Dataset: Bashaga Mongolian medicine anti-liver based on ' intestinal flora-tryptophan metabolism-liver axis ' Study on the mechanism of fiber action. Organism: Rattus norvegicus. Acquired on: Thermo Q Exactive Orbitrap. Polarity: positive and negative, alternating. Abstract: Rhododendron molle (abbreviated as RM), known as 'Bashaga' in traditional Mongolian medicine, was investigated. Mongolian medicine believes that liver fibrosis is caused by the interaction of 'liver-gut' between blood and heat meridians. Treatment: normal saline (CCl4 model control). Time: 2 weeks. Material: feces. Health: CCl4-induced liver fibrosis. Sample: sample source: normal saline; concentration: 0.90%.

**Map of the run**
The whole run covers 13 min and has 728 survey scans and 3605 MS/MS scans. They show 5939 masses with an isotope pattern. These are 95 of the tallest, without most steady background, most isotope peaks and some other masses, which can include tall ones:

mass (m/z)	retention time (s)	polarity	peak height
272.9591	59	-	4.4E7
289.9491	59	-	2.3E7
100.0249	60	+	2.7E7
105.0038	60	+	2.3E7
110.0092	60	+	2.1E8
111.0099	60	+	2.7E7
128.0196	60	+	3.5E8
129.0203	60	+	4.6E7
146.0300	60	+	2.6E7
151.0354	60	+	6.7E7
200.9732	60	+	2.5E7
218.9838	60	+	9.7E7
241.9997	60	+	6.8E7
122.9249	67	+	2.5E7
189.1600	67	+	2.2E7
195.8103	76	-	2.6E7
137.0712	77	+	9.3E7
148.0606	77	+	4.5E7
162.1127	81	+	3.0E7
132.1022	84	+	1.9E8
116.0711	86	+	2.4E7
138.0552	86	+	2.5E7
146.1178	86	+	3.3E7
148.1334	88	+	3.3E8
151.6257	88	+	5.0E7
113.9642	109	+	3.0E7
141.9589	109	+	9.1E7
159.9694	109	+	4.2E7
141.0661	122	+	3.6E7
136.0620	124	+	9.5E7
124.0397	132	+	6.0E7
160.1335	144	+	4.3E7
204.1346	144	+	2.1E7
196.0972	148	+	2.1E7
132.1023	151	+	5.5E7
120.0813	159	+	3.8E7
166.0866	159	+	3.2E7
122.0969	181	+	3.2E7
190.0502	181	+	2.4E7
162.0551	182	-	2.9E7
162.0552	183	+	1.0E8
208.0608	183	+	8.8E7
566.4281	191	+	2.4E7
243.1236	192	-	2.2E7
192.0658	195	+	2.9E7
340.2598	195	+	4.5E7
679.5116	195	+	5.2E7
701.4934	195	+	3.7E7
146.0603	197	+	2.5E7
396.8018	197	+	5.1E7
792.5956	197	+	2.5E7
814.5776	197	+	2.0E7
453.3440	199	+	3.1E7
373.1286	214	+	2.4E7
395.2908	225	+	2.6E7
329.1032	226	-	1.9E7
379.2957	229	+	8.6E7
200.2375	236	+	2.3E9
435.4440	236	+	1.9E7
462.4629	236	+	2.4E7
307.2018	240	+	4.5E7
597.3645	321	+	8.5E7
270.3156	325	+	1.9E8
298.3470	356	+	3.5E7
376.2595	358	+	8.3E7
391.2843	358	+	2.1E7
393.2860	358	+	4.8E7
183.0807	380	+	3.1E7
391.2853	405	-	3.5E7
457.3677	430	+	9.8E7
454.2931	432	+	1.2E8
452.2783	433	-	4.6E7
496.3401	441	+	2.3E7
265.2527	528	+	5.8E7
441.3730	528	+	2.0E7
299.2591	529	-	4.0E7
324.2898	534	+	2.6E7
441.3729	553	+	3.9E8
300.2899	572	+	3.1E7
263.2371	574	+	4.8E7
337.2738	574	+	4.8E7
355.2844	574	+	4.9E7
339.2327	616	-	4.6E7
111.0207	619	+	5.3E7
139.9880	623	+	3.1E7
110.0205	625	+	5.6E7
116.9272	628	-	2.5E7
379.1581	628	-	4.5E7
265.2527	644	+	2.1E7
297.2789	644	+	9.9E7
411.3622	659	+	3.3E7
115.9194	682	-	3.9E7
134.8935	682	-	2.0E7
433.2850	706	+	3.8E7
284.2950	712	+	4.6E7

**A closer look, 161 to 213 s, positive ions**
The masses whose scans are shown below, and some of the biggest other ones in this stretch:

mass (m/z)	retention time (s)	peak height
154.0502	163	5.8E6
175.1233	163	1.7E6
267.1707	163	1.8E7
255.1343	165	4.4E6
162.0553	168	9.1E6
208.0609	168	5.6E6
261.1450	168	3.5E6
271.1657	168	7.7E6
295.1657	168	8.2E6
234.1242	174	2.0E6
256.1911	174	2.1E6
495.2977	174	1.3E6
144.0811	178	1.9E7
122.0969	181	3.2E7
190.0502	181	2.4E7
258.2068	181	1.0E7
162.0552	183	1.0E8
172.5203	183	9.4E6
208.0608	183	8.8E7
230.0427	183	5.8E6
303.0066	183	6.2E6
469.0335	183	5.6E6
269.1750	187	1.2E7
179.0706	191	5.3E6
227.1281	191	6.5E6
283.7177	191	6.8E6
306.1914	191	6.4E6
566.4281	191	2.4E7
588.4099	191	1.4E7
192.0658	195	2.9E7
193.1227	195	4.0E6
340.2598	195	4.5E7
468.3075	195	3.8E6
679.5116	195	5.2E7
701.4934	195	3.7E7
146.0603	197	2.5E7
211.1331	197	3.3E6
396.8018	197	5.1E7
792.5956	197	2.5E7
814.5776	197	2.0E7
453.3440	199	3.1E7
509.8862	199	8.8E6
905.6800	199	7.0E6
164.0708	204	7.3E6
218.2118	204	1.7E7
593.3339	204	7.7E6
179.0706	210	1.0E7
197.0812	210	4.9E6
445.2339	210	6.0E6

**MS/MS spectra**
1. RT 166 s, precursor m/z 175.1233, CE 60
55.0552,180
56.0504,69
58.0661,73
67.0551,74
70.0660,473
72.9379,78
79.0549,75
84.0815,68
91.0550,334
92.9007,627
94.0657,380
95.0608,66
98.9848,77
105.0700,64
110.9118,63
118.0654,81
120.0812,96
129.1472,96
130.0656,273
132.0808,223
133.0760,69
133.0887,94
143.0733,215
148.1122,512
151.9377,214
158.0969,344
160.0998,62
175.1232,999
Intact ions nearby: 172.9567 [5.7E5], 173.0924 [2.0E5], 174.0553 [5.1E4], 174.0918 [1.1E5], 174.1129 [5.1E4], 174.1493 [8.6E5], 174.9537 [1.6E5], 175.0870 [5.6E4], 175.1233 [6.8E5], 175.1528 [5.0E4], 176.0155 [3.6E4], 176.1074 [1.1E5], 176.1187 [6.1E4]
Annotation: Best ion formula, uncertain: C11H15N2+. Possibly formed in the source.
Fragment ions: m/z 55.0552 C4H7+ | m/z 56.0504 C3H6N+ | m/z 58.0661 C3H8N+ | m/z 67.0551 C5H7+ | m/z 70.0660 C4H8N+ | m/z 79.0549 C6H7+ (loss of C5H8N2) | m/z 84.0815 C5H10N+ (loss of C6H5N) | m/z 91.0550 C7H7+ (loss of C4H8N2) | m/z 94.0657 C6H8N+ (loss of C5H7N) | m/z 95.0608 C5H7N2+ (loss of C6H8) | m/z 105.0700 C8H9+ (loss of C3H6N2) | m/z 118.0654 C8H8N+ (loss of C3H7N) | m/z 120.0812 C8H10N+ (loss of C3H5N) | m/z 130.0656 C9H8N+ (loss of C2H7N) | m/z 132.0808 C9H10N+ (loss of C2H5N) | m/z 133.0760 C8H9N2+ (loss of C3H6) | m/z 143.0733 C10H9N+• | m/z 148.1122 C10H14N+ (loss of HCN) | m/z 158.0969 C11H12N+ (loss of NH3) | m/z 175.1232 C11H15N2+ precursor

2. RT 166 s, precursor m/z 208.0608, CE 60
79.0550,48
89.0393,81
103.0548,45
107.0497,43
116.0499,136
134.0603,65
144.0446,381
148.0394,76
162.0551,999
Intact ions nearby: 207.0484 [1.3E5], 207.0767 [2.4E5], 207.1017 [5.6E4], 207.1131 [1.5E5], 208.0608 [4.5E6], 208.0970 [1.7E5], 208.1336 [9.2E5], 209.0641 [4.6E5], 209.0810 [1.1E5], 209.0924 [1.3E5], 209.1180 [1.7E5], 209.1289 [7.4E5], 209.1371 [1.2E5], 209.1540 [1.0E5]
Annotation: Likely formula C10H9NO4 ([M+H]+, ion C10H10NO4+).
Possible structures for C10H9NO4 [M+H]+ (probability): 0.14 2-(7-hydroxy-2-oxo-1,3-dihydroindol-3-yl)acetic acid, O=C(O)CC1C(=O)Nc2c(O)cccc21 | 0.05 2-(6-hydroxy-2-oxo-1,3-dihydroindol-3-yl)acetic acid, O=C(O)CC1C(=O)Nc2cc(O)ccc21 | 0.03 2-(5-hydroxy-2-oxo-1,3-dihydroindol-3-yl)acetic acid, O=C(O)CC1C(=O)Nc2ccc(O)cc21 (in silico) | 0.78 not listed
Fragment ions: m/z 79.0550 C6H7+ | m/z 89.0393 C7H5+ | m/z 103.0548 C8H7+ | m/z 107.0497 C7H7O+ | m/z 116.0499 C8H6N+ (loss of C2H4O4) | m/z 134.0603 C8H8NO+ (loss of C2H2O3) | m/z 144.0446 C9H6NO+ (loss of CH2O2 + H2O) | m/z 148.0394 C8H6NO2+ (loss of C2H4O2) | m/z 162.0551 C9H8NO2+ (loss of CH2O2)

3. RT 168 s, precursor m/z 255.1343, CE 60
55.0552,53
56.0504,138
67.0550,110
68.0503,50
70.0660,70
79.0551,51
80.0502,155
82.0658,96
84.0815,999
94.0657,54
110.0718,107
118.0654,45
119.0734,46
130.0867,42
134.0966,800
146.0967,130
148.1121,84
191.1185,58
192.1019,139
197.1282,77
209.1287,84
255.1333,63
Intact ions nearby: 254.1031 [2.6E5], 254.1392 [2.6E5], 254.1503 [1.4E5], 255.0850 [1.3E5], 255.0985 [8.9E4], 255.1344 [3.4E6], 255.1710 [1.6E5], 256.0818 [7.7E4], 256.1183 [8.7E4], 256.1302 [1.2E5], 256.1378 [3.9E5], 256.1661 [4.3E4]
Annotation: Likely formula C12H18N2O4 ([M+H]+, ion C12H19N2O4+).
Possible structures for C12H18N2O4 [M+H]+ (probability): 0.17 NC(CCCCn1cccc1C(=O)CO)C(=O)O (in silico) | 0.83 not listed
Fragment ions: m/z 55.0552 C4H7+ | m/z 56.0504 C3H6N+ | m/z 67.0550 C5H7+ | m/z 68.0503 C4H6N+ | m/z 70.0660 C4H8N+ | m/z 79.0551 C6H7+ | m/z 80.0502 C5H6N+ | m/z 82.0658 C5H8N+ | m/z 84.0815 C5H10N+ | m/z 94.0657 C6H8N+ | m/z 118.0654 C8H8N+ | m/z 130.0867 C6H12NO2+ | m/z 134.0966 C9H12N+ | m/z 146.0967 C10H12N+ | m/z 148.1121 C10H14N+ | m/z 191.1185 C11H15N2O+ (loss of CH2O2 + H2O) | m/z 192.1019 C11H14NO2+ (loss of CH5NO2) | m/z 209.1287 C11H17N2O2+ (loss of CH2O2) | m/z 255.1333 C12H19N2O4+ precursor

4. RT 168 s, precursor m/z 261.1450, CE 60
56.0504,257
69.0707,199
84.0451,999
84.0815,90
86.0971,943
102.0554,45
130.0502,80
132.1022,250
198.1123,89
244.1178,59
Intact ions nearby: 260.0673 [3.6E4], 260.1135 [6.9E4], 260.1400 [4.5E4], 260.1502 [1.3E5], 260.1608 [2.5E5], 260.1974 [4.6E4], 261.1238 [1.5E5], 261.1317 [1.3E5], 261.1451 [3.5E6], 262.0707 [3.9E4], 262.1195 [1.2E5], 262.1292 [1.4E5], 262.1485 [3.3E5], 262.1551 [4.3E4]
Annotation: Tentative: gamma-Glutamylleucine (C11H20N2O5, [M+H]+), CC(C)CC(NC(=O)CCC(N)C(=O)O)C(=O)O, or a close isomer.
Fragment ions: m/z 56.0504 C3H6N+ | m/z 84.0451 C4H6NO+ | m/z 86.0971 C5H12N+ | m/z 102.0554 C4H8NO2+ | m/z 130.0502 C5H8NO3+ | m/z 132.1022 C6H14NO2+

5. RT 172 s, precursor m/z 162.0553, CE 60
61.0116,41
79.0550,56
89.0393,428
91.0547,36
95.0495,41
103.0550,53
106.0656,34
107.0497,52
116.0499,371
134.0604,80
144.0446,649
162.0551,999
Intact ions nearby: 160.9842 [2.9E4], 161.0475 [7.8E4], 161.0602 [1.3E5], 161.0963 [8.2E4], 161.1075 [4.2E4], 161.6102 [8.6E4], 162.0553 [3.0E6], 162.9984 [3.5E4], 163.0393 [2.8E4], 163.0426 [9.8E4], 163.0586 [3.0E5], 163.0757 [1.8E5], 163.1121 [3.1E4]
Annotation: Appears at about the same time as scan 2, which has this ion among its fragments, so it may be a piece formed before the scan. Without that clue: Likely formula C9H7NO2 ([M+H]+, ion C9H8NO2+).
Possible structures for C9H7NO2 [M+H]+ (probability): 0.13 2,8-Quinolinediol, O=c1ccc2cccc(O)c2[nH]1 | 0.04 quinoline-2,6-diol, Oc1ccc2nc(O)ccc2c1 | 0.04 Quinoline-4,8-diol, Oc1ccnc2c(O)cccc12 | 0.79 not listed
Fragment ions: m/z 79.0550 C6H7+ (loss of C3HNO2) | m/z 89.0393 C7H5+ (loss of C2H3NO2) | m/z 91.0547 C7H7+ (loss of C2HNO2) | m/z 95.0495 C6H7O+ (loss of C3HNO) | m/z 103.0550 C8H7+ (loss of CHNO2) | m/z 106.0656 C7H8N+ (loss of C2O2) | m/z 107.0497 C7H7O+ (loss of C2HNO) | m/z 116.0499 C8H6N+ (loss of CH2O2) | m/z 134.0604 C8H8NO+ (loss of CO) | m/z 144.0446 C9H6NO+ (loss of H2O) | m/z 162.0551 C9H8NO2+ precursor

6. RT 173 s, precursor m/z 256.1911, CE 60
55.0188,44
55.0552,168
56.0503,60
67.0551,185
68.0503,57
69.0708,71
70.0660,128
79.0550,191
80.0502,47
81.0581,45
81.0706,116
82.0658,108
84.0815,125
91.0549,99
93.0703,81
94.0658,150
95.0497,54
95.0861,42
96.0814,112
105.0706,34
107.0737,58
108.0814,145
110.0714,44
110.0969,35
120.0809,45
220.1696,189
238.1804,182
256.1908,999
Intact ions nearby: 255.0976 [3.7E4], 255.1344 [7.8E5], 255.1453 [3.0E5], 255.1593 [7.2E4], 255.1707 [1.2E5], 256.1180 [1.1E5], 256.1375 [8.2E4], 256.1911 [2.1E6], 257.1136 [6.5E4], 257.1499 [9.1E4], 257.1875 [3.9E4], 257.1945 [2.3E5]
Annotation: Composition C14H26NO3+; not identified further.
Fragment ions: m/z 55.0188 C3H3O+ | m/z 55.0552 C4H7+ | m/z 56.0503 C3H6N+ | m/z 67.0551 C5H7+ | m/z 68.0503 C4H6N+ | m/z 69.0708 C5H9+ | m/z 70.0660 C4H8N+ | m/z 79.0550 C6H7+ | m/z 80.0502 C5H6N+ | m/z 81.0706 C6H9+ | m/z 82.0658 C5H8N+ | m/z 84.0815 C5H10N+ | m/z 91.0549 C7H7+ | m/z 93.0703 C7H9+ | m/z 94.0658 C6H8N+ | m/z 95.0497 C6H7O+ | m/z 95.0861 C7H11+ | m/z 96.0814 C6H10N+ | m/z 105.0706 C8H9+ | m/z 107.0737 C7H9N+• | m/z 108.0814 C7H10N+ | m/z 110.0969 C7H12N+ | m/z 120.0809 C8H10N+ | m/z 256.1908 C14H26NO3+ precursor

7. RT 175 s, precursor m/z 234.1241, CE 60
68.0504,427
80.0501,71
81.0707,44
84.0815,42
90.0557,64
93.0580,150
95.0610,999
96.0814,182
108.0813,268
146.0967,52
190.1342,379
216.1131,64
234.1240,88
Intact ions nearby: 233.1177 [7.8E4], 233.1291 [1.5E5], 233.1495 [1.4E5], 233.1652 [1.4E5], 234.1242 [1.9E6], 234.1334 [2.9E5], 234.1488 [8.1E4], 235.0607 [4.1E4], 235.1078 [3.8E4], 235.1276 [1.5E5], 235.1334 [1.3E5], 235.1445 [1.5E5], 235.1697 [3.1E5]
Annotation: Best ion formula, uncertain: C12H16N3O2+.
Fragment ions: m/z 68.0504 C4H6N+ | m/z 80.0501 C5H6N+ | m/z 81.0707 C6H9+ | m/z 84.0815 C5H10N+ | m/z 90.0557 C3H8NO2+ | m/z 93.0580 C6H7N+• | m/z 95.0610 C5H7N2+ | m/z 96.0814 C6H10N+ | m/z 108.0813 C7H10N+ | m/z 146.0967 C10H12N+ (loss of C2H4N2O2) | m/z 190.1342 C11H16N3+ (loss of CO2) | m/z 234.1240 C12H16N3O2+ precursor

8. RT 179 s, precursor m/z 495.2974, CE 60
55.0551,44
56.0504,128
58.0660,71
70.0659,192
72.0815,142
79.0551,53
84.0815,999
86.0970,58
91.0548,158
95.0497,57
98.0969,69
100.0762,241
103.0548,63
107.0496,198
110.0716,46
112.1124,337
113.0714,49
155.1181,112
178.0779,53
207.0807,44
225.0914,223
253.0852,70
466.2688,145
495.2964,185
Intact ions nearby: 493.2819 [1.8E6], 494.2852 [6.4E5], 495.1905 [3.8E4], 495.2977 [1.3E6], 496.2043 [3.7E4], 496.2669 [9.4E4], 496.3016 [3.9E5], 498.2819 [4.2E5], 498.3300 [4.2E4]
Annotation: Likely formula C28H38N4O4 ([M+H]+, ion C28H39N4O4+).
Possible structures for C28H38N4O4 [M+H]+ (probability): 0.12 O=C1CC2NCCCNCCCCN(CCCN1)C(=O)CCc1ccc(O)c(c1)Oc1ccc2cc1 (in silico) | 0.88 not listed
Fragment ions: m/z 55.0551 C4H7+ | m/z 56.0504 C3H6N+ | m/z 58.0660 C3H8N+ | m/z 70.0659 C4H8N+ | m/z 72.0815 C4H10N+ | m/z 79.0551 C6H7+ | m/z 84.0815 C5H10N+ | m/z 86.0970 C5H12N+ | m/z 91.0548 C7H7+ | m/z 95.0497 C6H7O+ | m/z 98.0969 C6H12N+ | m/z 100.0762 C5H10NO+ | m/z 103.0548 C8H7+ | m/z 107.0496 C7H7O+ | m/z 110.0716 C5H8N3+ | m/z 112.1124 C7H14N+ | m/z 113.0714 C5H9N2O+ | m/z 155.1181 C8H15N2O+ | m/z 207.0807 C15H11O+ | m/z 225.0914 C15H13O2+ | m/z 495.2964 C28H39N4O4+ precursor

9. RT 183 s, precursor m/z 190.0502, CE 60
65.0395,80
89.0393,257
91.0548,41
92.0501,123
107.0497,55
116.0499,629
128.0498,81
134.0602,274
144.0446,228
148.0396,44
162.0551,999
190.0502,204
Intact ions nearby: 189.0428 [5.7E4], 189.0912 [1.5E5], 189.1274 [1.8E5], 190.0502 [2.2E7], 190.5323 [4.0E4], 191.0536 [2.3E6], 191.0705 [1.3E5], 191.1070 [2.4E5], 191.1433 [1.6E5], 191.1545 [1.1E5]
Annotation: Likely Kynurenic acid, O=C(O)c1cc(=O)c2ccccc2[nH]1 (C10H7NO3, [M+H]+). Class: Quinolines and derivatives.
Possible structures for C10H7NO3 [M+H]+ (probability): 0.75 Kynurenic acid, O=C(O)c1cc(=O)c2ccccc2[nH]1 | 0.05 8-hydroxy-2-quinolinecarboxylic acid, O=C(O)c1ccc2cccc(O)c2n1 | 0.20 not listed
Fragment ions: m/z 65.0395 C5H5+ | m/z 89.0393 C7H5+ | m/z 91.0548 C7H7+ (loss of C3HNO3) | m/z 92.0501 C6H6N+ (loss of C4H2O3) | m/z 107.0497 C7H7O+ (loss of C3HNO2) | m/z 116.0499 C8H6N+ (loss of C2H2O3) | m/z 128.0498 C9H6N+ (loss of CH2O3) | m/z 134.0602 C8H8NO+ (loss of C2O2) | m/z 144.0446 C9H6NO+ (loss of CH2O2) | m/z 148.0396 C8H6NO2+ (loss of C2H2O) | m/z 162.0551 C9H8NO2+ (loss of CO) | m/z 190.0502 C10H8NO3+ precursor

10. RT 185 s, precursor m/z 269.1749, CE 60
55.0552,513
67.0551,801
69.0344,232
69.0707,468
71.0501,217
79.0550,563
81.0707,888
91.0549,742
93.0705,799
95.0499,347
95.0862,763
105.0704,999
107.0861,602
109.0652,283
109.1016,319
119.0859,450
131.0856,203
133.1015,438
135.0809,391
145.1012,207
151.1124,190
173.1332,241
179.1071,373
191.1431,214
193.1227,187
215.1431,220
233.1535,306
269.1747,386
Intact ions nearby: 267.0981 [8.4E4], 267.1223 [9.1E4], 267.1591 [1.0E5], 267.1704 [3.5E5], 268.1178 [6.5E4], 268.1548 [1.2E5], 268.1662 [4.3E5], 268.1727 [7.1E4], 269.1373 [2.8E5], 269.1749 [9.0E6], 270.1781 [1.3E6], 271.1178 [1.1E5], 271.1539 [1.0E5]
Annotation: Composition C15H25O4+; not identified further.
Fragment ions: m/z 55.0552 C4H7+ | m/z 67.0551 C5H7+ | m/z 69.0344 C4H5O+ | m/z 69.0707 C5H9+ | m/z 71.0501 C4H7O+ | m/z 79.0550 C6H7+ | m/z 81.0707 C6H9+ | m/z 91.0549 C7H7+ | m/z 93.0705 C7H9+ | m/z 95.0499 C6H7O+ | m/z 95.0862 C7H11+ | m/z 105.0704 C8H9+ | m/z 107.0861 C8H11+ | m/z 109.0652 C7H9O+ | m/z 109.1016 C8H13+ | m/z 119.0859 C9H11+ | m/z 131.0856 C10H11+ | m/z 133.1015 C10H13+ | m/z 135.0809 C9H11O+ | m/z 145.1012 C11H13+ | m/z 151.1124 C10H15O+ | m/z 173.1332 C13H17+ | m/z 179.1071 C11H15O2+ (loss of C4H10O2) | m/z 191.1431 C13H19O+ (loss of C2H6O3) | m/z 193.1227 C12H17O2+ (loss of C3H8O2) | m/z 269.1747 C15H25O4+ precursor

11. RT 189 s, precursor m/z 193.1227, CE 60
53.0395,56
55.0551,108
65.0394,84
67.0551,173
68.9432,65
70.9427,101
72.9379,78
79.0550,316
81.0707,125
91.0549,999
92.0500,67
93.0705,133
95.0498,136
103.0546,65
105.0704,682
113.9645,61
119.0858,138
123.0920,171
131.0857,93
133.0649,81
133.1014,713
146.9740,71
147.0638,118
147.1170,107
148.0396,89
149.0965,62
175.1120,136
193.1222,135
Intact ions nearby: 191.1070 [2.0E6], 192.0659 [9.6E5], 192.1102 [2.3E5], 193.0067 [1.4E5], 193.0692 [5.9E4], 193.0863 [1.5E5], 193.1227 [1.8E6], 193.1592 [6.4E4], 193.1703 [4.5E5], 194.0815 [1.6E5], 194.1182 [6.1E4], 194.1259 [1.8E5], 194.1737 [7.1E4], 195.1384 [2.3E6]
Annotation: Composition C12H17O2+; not identified further.
Fragment ions: m/z 53.0395 C4H5+ | m/z 55.0551 C4H7+ | m/z 65.0394 C5H5+ | m/z 67.0551 C5H7+ | m/z 79.0550 C6H7+ | m/z 81.0707 C6H9+ | m/z 91.0549 C7H7+ | m/z 93.0705 C7H9+ | m/z 95.0498 C6H7O+ (loss of C6H10O) | m/z 103.0546 C8H7+ (loss of C4H10O2) | m/z 105.0704 C8H9+ (loss of C4H8O2) | m/z 119.0858 C9H11+ (loss of C3H6O2) | m/z 131.0857 C10H11+ (loss of C2H6O2) | m/z 133.0649 C9H9O+ (loss of C3H8O) | m/z 133.1014 C10H13+ (loss of C2H4O2) | m/z 147.1170 C11H15+ (loss of CH2O2) | m/z 149.0965 C10H13O+ (loss of C2H4O) | m/z 175.1120 C12H15O+ (loss of H2O) | m/z 193.1222 C12H17O2+ precursor

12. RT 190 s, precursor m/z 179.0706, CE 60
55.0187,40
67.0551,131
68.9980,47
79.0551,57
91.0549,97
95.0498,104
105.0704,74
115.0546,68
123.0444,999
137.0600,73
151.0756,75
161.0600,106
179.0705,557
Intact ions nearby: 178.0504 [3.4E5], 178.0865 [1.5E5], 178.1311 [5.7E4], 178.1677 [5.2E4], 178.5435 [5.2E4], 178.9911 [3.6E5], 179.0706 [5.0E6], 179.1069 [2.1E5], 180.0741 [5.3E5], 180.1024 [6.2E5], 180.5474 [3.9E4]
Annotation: Likely formula C10H10O3 ([M+H]+, ion C10H11O3+).
Fragment ions: m/z 55.0187 C3H3O+ | m/z 67.0551 C5H7+ | m/z 68.9980 C3HO2+ | m/z 79.0551 C6H7+ | m/z 91.0549 C7H7+ (loss of C3H4O3) | m/z 95.0498 C6H7O+ (loss of C4H4O2) | m/z 105.0704 C8H9+ (loss of C2H2O3) | m/z 115.0546 C9H7+ (loss of CH2O2 + H2O) | m/z 123.0444 C7H7O2+ (loss of C3H4O) | m/z 137.0600 C8H9O2+ (loss of C2H2O) | m/z 151.0756 C9H11O2+ (loss of CO) | m/z 161.0600 C10H9O2+ (loss of H2O) | m/z 179.0705 C10H11O3+ precursor

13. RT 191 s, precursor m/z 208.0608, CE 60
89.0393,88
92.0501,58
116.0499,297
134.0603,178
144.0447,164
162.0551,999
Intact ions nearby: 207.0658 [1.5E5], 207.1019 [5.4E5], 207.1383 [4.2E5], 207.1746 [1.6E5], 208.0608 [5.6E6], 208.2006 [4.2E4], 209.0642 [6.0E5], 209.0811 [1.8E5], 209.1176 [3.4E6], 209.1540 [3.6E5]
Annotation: Likely formula C10H9NO4 ([M+H]+, ion C10H10NO4+).
Possible structures for C10H9NO4 [M+H]+ (probability): 0.14 2-(7-hydroxy-2-oxo-1,3-dihydroindol-3-yl)acetic acid, O=C(O)CC1C(=O)Nc2c(O)cccc21 | 0.05 2-(6-hydroxy-2-oxo-1,3-dihydroindol-3-yl)acetic acid, O=C(O)CC1C(=O)Nc2cc(O)ccc21 | 0.03 2-(5-hydroxy-2-oxo-1,3-dihydroindol-3-yl)acetic acid, O=C(O)CC1C(=O)Nc2ccc(O)cc21 (in silico) | 0.78 not listed
Fragment ions: m/z 89.0393 C7H5+ | m/z 92.0501 C6H6N+ | m/z 116.0499 C8H6N+ (loss of C2H4O4) | m/z 134.0603 C8H8NO+ (loss of C2H2O3) | m/z 144.0447 C9H6NO+ (loss of CH2O2 + H2O) | m/z 162.0551 C9H8NO2+ (loss of CH2O2)

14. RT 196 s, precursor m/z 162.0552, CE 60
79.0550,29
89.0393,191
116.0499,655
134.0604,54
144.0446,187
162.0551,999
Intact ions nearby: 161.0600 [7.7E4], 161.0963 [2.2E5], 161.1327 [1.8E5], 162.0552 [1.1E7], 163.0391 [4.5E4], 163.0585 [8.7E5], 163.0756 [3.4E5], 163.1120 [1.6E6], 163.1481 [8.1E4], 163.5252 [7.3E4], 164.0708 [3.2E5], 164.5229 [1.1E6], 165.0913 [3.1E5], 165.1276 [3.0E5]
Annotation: Elutes with scan 13, whose fragments include this mass, so it may be a piece formed before the scan. Without that clue: Likely formula C9H7NO2 ([M+H]+, ion C9H8NO2+).
Fragment ions: m/z 79.0550 C6H7+ (loss of C3HNO2) | m/z 89.0393 C7H5+ (loss of C2H3NO2) | m/z 116.0499 C8H6N+ (loss of CH2O2) | m/z 134.0604 C8H8NO+ (loss of CO) | m/z 144.0446 C9H6NO+ (loss of H2O) | m/z 162.0551 C9H8NO2+ precursor

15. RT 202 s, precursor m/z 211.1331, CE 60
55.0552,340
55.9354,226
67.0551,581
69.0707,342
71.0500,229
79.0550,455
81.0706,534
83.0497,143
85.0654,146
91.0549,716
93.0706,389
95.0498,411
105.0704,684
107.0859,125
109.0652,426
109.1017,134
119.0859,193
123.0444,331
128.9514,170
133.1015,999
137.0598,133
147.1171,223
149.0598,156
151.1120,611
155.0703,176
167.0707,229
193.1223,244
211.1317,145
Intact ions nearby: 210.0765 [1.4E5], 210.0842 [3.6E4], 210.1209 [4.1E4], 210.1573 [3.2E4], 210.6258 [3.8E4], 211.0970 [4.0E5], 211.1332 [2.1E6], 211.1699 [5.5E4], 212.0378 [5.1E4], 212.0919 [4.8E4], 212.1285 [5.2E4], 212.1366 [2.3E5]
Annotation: C12H18O3, seen as [M+H]+. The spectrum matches Jasmonic acid, CCC=CCC1C(=O)CCC1CC(=O)O (MSI level 2).
Fragment ions: m/z 55.0552 C4H7+ | m/z 67.0551 C5H7+ | m/z 69.0707 C5H9+ | m/z 71.0500 C4H7O+ | m/z 79.0550 C6H7+ | m/z 81.0706 C6H9+ | m/z 83.0497 C5H7O+ | m/z 85.0654 C5H9O+ | m/z 91.0549 C7H7+ | m/z 93.0706 C7H9+ | m/z 95.0498 C6H7O+ | m/z 105.0704 C8H9+ | m/z 107.0859 C8H11+ | m/z 109.0652 C7H9O+ | m/z 109.1017 C8H13+ | m/z 119.0859 C9H11+ (loss of C3H8O3) | m/z 133.1015 C10H13+ (loss of C2H6O3) | m/z 137.0598 C8H9O2+ (loss of C4H10O) | m/z 147.1171 C11H15+ (loss of CH2O2 + H2O) | m/z 151.1120 C10H15O+ (loss of C2H4O2) | m/z 155.0703 C8H11O3+ (loss of C4H8) | m/z 193.1223 C12H17O2+ (loss of H2O) | m/z 211.1317 C12H19O3+ precursor

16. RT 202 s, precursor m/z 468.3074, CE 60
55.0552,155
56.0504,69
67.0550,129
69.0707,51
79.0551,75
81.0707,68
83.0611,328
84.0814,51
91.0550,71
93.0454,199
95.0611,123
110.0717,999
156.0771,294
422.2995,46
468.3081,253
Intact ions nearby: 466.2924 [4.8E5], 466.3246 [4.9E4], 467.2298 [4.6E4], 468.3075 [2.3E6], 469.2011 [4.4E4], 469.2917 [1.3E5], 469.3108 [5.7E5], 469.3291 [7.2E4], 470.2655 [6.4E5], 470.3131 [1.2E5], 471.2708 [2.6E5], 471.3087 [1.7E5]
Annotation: Best ion formula, uncertain: C24H42N3O6+. Class: Carboxylic acids and derivatives.
Fragment ions: m/z 55.0552 C4H7+ | m/z 56.0504 C3H6N+ | m/z 67.0550 C5H7+ | m/z 69.0707 C5H9+ | m/z 79.0551 C6H7+ | m/z 81.0707 C6H9+ | m/z 83.0611 C4H7N2+ | m/z 84.0814 C5H10N+ | m/z 91.0550 C7H7+ | m/z 93.0454 C5H5N2+ | m/z 95.0611 C5H7N2+ | m/z 110.0717 C5H8N3+ | m/z 156.0771 C6H10N3O2+ | m/z 468.3081 C24H42N3O6+ precursor

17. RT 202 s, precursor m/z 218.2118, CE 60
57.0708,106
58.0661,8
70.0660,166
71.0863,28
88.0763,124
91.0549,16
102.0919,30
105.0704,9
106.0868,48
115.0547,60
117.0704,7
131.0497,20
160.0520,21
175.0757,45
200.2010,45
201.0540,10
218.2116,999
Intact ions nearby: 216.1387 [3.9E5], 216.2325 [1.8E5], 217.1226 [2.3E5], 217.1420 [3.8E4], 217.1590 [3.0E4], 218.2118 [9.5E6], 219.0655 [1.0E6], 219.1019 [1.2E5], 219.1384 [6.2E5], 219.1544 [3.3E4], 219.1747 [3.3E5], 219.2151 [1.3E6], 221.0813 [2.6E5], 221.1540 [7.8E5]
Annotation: Composition C12H28NO2+; not identified further.
Fragment ions: m/z 57.0708 C4H9+ | m/z 71.0863 C5H11+ | m/z 200.2010 C12H26NO+ (loss of H2O) | m/z 218.2116 C12H28NO2+ precursor

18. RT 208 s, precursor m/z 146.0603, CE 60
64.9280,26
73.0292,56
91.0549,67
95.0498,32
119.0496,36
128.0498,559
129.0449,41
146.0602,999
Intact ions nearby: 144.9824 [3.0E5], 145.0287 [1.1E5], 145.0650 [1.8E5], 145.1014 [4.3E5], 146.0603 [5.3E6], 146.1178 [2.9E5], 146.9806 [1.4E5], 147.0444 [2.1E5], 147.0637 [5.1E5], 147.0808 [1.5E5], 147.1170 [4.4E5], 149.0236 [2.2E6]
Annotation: Composition C9H8NO+; not identified further.
Fragment ions: m/z 91.0549 C7H7+ (loss of C2HNO) | m/z 119.0496 C8H7O+ (loss of HCN) | m/z 128.0498 C9H6N+ (loss of H2O) | m/z 146.0602 C9H8NO+ precursor

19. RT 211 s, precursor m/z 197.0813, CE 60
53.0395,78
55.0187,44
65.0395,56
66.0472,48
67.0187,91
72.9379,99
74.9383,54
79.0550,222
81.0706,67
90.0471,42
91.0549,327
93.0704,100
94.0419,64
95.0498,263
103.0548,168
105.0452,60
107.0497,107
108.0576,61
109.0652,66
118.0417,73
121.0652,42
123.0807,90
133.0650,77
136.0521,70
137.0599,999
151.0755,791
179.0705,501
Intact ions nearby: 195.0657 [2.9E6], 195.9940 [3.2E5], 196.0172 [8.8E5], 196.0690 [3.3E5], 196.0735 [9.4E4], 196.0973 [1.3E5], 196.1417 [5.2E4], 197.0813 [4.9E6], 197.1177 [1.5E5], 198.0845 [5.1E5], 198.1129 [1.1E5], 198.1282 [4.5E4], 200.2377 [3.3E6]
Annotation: Likely formula C10H12O4 ([M+H]+, ion C10H13O4+).
Possible structures for C10H12O4 [M+H]+ (probability): 0.26 3-(3-hydroxy-5-methoxyphenyl)propanoic acid, COc1cc(O)cc(CCC(=O)O)c1 | 0.03 Xanthoxylin, COc1cc(O)c(C(C)=O)c(OC)c1 | 0.71 not listed
Fragment ions: m/z 53.0395 C4H5+ | m/z 55.0187 C3H3O+ | m/z 65.0395 C5H5+ | m/z 67.0187 C4H3O+ | m/z 79.0550 C6H7+ | m/z 81.0706 C6H9+ | m/z 91.0549 C7H7+ | m/z 93.0704 C7H9+ | m/z 95.0498 C6H7O+ | m/z 103.0548 C8H7+ (loss of C2H6O4) | m/z 107.0497 C7H7O+ (loss of C3H6O3) | m/z 109.0652 C7H9O+ (loss of C3H4O3) | m/z 121.0652 C8H9O+ (loss of C2H4O3) | m/z 123.0807 C8H11O+ (loss of C2H2O3) | m/z 133.0650 C9H9O+ (loss of CH2O2 + H2O) | m/z 137.0599 C8H9O2+ (loss of C2H4O2) | m/z 151.0755 C9H11O2+ (loss of CH2O2) | m/z 179.0705 C10H11O3+ (loss of H2O)

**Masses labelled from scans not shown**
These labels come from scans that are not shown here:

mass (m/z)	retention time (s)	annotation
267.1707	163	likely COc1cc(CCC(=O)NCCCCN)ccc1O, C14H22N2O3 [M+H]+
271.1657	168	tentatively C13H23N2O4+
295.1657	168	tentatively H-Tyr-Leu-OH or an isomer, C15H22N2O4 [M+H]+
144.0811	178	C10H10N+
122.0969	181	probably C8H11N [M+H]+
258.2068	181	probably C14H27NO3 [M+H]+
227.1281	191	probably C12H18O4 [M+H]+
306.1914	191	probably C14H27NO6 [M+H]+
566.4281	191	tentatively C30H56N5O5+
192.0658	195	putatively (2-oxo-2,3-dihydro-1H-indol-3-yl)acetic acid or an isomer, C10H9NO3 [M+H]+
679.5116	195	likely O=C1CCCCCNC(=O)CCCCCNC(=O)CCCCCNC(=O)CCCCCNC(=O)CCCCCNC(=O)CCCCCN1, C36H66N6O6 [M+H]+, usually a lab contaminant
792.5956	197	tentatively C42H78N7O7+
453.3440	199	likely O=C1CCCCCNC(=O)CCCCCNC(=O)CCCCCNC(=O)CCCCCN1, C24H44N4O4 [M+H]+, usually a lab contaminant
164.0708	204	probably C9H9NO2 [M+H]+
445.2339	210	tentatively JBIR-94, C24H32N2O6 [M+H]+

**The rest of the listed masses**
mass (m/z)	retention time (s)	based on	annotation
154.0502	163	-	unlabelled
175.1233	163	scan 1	tentatively C11H15N2+
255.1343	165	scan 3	probably C12H18N2O4 [M+H]+
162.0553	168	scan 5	probably C9H7NO2 [M+H]+
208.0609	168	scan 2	probably C10H9NO4 [M+H]+
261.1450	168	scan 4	tentatively gamma-Glutamylleucine or an isomer, C11H20N2O5 [M+H]+
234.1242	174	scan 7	tentatively C12H16N3O2+
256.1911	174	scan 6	C14H26NO3+
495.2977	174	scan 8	probably C28H38N4O4 [M+H]+
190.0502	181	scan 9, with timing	likely Kynurenic acid, C10H7NO3 [M+H]+, though it may just be [M+H-H2O]+ of the molecule that gives 208.0608 (C10H9NO4)
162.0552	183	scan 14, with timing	C9H8NO2+, probably an in-source fragment of the molecule that gives 208.0608 (C10H9NO4)
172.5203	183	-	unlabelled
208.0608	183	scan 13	probably C10H9NO4 [M+H]+
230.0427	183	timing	probably [M+Na]+ of the molecule that gives 208.0608 (C10H9NO4)
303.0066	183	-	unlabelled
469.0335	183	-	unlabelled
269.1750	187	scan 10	C15H25O4+
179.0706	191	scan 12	probably C10H10O3 [M+H]+
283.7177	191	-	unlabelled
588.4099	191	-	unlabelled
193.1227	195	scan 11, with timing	probably [M+H-H2O]+ of the molecule that gives 211.1331 (putatively Jasmonic acid)
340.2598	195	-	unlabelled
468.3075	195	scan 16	tentatively C24H42N3O6+
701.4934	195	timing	probably [M+Na]+ of the molecule that gives 679.5116 (C36H66N6O6), usually a lab contaminant
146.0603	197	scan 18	C9H8NO+
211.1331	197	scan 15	putatively Jasmonic acid, C12H18O3 [M+H]+
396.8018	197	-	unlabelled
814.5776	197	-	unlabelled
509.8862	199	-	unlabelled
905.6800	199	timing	probably [2M+H]+ of the molecule that gives 453.3440 (likely O=C1CCCCCNC(=O)CCCCCNC(=O)CCCCCNC(=O)CCCCCN1), usually a lab contaminant
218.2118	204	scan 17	C12H28NO2+
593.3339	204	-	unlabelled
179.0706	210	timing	probably [M+H-H2O]+ of the molecule that gives 197.0812 (C10H12O4)
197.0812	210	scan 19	probably C10H12O4 [M+H]+

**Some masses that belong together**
- At 183 s, 3 masses probably come from one molecule, C10H9NO4: 208.0608 [M+H]+, 230.0427 [M+Na]+ and 162.0552 fragment.
- At 195 s, 2 masses probably come from one molecule, likely O=C1CCCCCNC(=O)CCCCCNC(=O)CCCCCNC(=O)CCCCCNC(=O)CCCCCNC(=O)CCCCCN1 (C36H66N6O6), usually a lab contaminant: 679.5116 [M+H]+ and 701.4934 [M+Na]+.
- At 197 s, 2 masses probably come from one molecule, putatively Jasmonic acid (C12H18O3): 211.1331 [M+H]+ and 193.1227 [M+H-H2O]+.
- At 199 s, 2 masses probably come from one molecule, likely O=C1CCCCCNC(=O)CCCCCNC(=O)CCCCCNC(=O)CCCCCN1 (C24H44N4O4), usually a lab contaminant: 453.3440 [M+H]+ and 905.6800 [2M+H]+.
- At 210 s, 2 masses probably come from one molecule, C10H12O4: 197.0812 [M+H]+ and 179.0706 [M+H-H2O]+.